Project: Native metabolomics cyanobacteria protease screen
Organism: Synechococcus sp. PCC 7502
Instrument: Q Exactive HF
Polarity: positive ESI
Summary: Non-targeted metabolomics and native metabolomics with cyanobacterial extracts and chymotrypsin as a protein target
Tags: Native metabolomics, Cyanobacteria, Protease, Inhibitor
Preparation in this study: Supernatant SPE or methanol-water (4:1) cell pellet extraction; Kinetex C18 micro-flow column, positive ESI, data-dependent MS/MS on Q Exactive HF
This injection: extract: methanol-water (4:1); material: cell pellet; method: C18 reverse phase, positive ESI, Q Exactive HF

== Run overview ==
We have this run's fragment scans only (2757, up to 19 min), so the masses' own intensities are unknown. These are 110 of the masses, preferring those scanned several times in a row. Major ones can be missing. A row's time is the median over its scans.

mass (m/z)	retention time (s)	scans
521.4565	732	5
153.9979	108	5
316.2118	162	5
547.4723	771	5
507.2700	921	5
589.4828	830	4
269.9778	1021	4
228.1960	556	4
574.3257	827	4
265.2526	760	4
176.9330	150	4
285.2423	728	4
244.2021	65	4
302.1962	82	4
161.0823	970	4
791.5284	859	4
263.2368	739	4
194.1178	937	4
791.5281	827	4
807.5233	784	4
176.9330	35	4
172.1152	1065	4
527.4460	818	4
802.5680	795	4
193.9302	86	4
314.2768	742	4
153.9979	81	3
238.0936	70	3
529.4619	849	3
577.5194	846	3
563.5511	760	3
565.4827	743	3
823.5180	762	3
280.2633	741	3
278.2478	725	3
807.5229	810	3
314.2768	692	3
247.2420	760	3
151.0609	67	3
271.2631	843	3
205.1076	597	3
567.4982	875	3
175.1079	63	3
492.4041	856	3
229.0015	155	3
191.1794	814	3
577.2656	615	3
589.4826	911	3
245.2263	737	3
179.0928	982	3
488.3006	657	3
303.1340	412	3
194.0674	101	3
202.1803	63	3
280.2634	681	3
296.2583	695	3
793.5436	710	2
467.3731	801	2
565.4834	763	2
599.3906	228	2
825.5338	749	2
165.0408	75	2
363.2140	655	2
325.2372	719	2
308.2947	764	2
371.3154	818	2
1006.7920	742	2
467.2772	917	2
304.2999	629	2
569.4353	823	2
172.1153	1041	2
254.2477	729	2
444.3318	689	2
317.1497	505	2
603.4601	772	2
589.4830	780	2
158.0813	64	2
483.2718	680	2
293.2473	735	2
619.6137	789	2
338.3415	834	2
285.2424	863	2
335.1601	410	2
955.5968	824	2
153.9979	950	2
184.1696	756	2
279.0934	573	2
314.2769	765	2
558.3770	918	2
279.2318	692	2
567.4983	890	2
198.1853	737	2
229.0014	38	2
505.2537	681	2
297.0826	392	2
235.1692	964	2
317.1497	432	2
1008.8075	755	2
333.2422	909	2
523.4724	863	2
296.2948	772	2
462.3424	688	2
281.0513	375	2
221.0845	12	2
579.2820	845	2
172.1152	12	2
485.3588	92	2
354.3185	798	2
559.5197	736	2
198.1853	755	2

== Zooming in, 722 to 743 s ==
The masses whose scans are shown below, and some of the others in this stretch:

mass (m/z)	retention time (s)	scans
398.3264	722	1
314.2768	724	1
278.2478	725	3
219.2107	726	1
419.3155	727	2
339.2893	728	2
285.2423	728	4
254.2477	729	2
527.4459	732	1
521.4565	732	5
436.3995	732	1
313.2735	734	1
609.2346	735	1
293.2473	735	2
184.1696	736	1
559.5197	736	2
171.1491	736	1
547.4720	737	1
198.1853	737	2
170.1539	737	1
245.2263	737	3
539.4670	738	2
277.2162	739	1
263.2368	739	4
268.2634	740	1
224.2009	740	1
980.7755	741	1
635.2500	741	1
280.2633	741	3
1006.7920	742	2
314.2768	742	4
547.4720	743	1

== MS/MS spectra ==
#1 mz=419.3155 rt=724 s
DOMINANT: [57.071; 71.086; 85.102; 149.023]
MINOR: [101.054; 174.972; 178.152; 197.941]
By mass alone: 85.102 C6H13+, 71.086 C5H11+. Formula: undetermined. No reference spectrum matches.

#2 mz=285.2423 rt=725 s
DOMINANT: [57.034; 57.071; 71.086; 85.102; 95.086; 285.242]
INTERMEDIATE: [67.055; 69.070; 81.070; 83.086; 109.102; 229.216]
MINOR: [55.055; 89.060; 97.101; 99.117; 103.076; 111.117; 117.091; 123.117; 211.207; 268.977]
The ion is C17H33O3+. Class: Glycerolipids.

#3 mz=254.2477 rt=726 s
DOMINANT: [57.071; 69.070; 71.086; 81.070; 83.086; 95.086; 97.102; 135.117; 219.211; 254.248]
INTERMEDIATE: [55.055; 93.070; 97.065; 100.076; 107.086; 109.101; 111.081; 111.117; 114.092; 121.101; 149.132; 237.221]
Mass differences fit NH3 to 237.221, H2O + NH3 to 219.211. Assigned ions: 97.102 C7H13+, 83.086 C6H11+, 69.070 C5H9+, 57.071 C4H9+. Ion C16H32NO+, likely [M+H]+ of C16H31NO; structure open. Class: Fatty Acyls.

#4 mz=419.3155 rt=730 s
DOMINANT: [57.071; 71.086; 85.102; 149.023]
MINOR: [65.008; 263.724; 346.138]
Formula only (level 4): C26H42O4, [M+H]+.

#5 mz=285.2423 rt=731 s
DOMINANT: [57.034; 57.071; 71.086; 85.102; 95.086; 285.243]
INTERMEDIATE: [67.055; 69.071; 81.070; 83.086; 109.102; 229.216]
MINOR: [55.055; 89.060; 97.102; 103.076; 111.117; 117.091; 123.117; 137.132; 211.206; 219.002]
Peaks explained: 95.086 C7H11+, 85.102 C6H13+, 81.070 C6H9+, 71.086 C5H11+, 57.071 C4H9+, 57.034 C3H5O+. The ion is C17H33O3+. Class: Glycerolipids.

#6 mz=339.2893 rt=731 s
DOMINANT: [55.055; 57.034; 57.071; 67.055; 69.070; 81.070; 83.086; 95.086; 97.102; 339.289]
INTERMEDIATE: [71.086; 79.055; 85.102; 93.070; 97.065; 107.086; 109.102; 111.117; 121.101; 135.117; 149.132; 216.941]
The ion is C21H39O3+. Class: Glycerolipids.

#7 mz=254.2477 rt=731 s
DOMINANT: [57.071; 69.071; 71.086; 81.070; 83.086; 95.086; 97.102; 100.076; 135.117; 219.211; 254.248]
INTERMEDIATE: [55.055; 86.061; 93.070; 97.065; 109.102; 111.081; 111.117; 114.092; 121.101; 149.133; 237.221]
Mass differences fit NH3 to 237.221, H2O + NH3 to 219.211. Peaks explained: 83.086 C6H11+, 69.071 C5H9+. Ion C16H32NO+, likely [M+H]+ of C16H31NO; structure open. Class: Fatty Acyls.

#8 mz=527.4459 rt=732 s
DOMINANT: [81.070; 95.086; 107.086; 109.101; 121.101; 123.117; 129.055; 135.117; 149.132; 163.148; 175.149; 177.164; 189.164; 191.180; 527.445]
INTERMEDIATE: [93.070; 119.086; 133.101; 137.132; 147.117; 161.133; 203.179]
Fragments: 109.101 C8H13+, 95.086 C7H11+. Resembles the [M+H]+ spectrum of 4,5,9,9,13,20,20-heptamethyl-24-oxahexacyclo[17.3.2.0<1,18>.0<4,17>.0<5,14>.0< 8,13>]tetracos-10-yl acetate (CC(=O)OC1CCC2(C)C(CCC3(C)C2CCC2C4C5OCC4(CCC5(C)C)CCC23C)C1(C)C, m/z 485.3989); the precursor differs by +C3H6. So [M+H]+ of C35H58O3. Treat the relationship as a lead only.

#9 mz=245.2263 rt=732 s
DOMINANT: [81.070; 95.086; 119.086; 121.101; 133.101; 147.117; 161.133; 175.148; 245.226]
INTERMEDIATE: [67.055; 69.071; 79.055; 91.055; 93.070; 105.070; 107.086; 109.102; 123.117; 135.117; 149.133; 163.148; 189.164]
The ion is C18H29+.

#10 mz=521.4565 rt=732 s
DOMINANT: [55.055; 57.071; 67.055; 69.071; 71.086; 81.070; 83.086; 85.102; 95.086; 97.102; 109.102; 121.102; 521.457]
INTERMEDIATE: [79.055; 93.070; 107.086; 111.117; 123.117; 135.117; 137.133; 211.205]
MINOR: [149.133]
Assigned product ions: 95.086 C7H11+, 83.086 C6H11+, 81.070 C6H9+, 71.086 C5H11+, 69.071 C5H9+, 57.071 C4H9+. Ion C33H61O4+, likely [M+H-H2O]+ of C33H62O5; structure open. Class: Glycerolipids.

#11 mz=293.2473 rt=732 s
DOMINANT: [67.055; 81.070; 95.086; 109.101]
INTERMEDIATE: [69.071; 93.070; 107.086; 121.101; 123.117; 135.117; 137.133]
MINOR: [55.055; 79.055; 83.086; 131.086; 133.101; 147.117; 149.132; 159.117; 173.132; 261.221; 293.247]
A weak lead: FA 18:3 methyl ester, C19H32O2, [M+H]+.

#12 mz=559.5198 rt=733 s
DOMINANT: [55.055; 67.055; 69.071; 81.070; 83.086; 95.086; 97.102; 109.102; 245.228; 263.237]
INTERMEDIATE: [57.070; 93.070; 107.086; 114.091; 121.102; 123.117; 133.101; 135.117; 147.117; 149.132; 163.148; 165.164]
Peaks explained: 109.102 C8H13+, 95.086 C7H11+, 81.070 C6H9+. The ion is C36H67N2O2+.

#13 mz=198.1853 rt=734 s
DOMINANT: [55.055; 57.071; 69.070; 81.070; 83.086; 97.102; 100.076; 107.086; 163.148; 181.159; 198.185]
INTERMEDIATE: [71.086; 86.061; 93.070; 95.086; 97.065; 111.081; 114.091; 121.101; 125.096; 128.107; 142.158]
The ion is C12H24NO+.
Chance of each structure for C12H25NO2 [M+H-H2O]+: 3-hydroxydodecanamide, CCCCCCCCCC(O)CC(N)=O (0.07); CCCCCCC(O)CCCCC(N)=O (in silico) (0.03); not listed (0.90)

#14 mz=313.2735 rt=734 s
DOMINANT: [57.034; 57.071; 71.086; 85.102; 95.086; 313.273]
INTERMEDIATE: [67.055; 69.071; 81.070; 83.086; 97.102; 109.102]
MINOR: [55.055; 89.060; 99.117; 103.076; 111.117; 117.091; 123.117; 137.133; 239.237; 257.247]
Assigned product ions: 71.086 C5H11+, 57.071 C4H9+. Probably MG 16:0, C19H38O4, as [M+H-H2O]+.

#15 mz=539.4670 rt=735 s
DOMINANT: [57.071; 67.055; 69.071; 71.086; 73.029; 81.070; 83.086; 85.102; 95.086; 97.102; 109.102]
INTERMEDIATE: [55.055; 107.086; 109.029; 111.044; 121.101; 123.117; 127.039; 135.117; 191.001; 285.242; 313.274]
Ion C33H63O5+, likely [M+H]+ of C33H62O5; structure open. Class: Glycerolipids.

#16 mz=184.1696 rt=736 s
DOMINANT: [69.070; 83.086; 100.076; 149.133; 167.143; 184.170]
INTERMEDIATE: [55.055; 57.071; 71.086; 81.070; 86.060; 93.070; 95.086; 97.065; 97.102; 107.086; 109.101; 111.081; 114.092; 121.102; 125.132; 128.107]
The ion is C11H22NO+.

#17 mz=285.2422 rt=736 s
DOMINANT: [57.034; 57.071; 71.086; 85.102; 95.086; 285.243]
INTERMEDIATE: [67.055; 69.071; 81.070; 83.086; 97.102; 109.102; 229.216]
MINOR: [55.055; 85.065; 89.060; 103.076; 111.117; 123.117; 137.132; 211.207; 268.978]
The ion is C17H33O3+. Class: Glycerolipids.

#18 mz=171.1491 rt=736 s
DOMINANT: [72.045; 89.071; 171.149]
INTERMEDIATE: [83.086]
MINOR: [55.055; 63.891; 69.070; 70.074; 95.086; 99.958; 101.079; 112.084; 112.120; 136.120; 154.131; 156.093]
Ion C9H19N2O+, likely [M+H]+ of C9H18N2O; structure open.
Chance of each structure for C9H18N2O [M+H]+: 3-Cyclohexyl-1,1-dimethylurea, CN(C)C(=O)NC1CCCCC1 (0.28); not listed (0.72)

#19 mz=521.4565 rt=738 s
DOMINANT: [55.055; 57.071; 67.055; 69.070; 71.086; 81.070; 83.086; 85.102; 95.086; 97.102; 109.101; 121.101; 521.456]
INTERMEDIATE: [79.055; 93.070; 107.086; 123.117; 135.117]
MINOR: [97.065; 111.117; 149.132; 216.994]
Fragment formulas: 95.086 C7H11+, 81.070 C6H9+, 57.071 C4H9+. The ion is C33H61O4+. Class: Glycerolipids.

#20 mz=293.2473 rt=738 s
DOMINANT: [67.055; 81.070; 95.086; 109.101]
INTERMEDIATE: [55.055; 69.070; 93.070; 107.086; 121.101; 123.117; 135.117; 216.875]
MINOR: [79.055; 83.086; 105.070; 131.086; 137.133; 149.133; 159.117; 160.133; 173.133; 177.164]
Fragments: 95.086 C7H11+, 81.070 C6H9+. A weak lead: FA 18:3 methyl ester, C19H32O2, [M+H]+.

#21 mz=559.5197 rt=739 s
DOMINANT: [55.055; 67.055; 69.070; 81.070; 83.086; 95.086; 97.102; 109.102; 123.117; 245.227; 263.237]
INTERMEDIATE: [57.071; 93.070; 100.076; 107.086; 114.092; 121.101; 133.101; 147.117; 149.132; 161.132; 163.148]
The ion is C36H67N2O2+.

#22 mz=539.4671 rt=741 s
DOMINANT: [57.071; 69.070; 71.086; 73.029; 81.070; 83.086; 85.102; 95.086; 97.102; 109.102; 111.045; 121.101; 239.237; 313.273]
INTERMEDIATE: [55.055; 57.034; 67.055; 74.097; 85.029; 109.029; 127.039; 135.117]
Ion C33H63O5+, likely [M+H]+ of C33H62O5; structure open. Class: Glycerolipids.

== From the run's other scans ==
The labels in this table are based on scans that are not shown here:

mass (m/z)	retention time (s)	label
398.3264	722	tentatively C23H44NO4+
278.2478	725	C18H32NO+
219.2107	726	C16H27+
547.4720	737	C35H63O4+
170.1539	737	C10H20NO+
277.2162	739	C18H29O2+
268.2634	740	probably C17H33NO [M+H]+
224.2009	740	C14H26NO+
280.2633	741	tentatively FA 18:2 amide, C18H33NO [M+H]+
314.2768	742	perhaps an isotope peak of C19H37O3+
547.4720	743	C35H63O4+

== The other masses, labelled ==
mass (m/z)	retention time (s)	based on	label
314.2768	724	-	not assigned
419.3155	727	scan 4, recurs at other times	probably C26H42O4 [M+H]+ (perhaps background, or a peak's tail)
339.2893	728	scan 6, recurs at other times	C21H39O3+ (perhaps background, or a peak's tail)
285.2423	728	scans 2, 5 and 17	C17H33O3+
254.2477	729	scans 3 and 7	probably C16H31NO [M+H]+
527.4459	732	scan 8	probably C35H58O3 [M+H]+
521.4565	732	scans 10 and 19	probably C33H62O5 [M+H-H2O]+
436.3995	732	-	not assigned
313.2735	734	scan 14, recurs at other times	likely MG 16:0, C19H38O4 [M+H-H2O]+ (perhaps background, or a peak's tail)
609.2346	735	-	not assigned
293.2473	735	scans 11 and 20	tentatively FA 18:3 methyl ester, C19H32O2 [M+H]+
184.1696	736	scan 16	C11H22NO+
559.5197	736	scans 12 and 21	C36H67N2O2+
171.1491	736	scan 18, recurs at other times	probably C9H18N2O [M+H]+ (perhaps background, or a peak's tail)
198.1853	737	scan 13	C12H24NO+
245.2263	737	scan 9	C18H29+
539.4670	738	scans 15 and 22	probably C33H62O5 [M+H]+
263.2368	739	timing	probably [M+H-NH3]+ of the molecule that gives 280.2633 (tentatively FA 18:2 amide)
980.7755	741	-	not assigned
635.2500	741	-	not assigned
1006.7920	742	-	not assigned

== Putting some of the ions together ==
- At 741 s, 2 masses probably come from one molecule, tentatively FA 18:2 amide (C18H33NO): 280.2633 [M+H]+ and 263.2368 [M+H-NH3]+.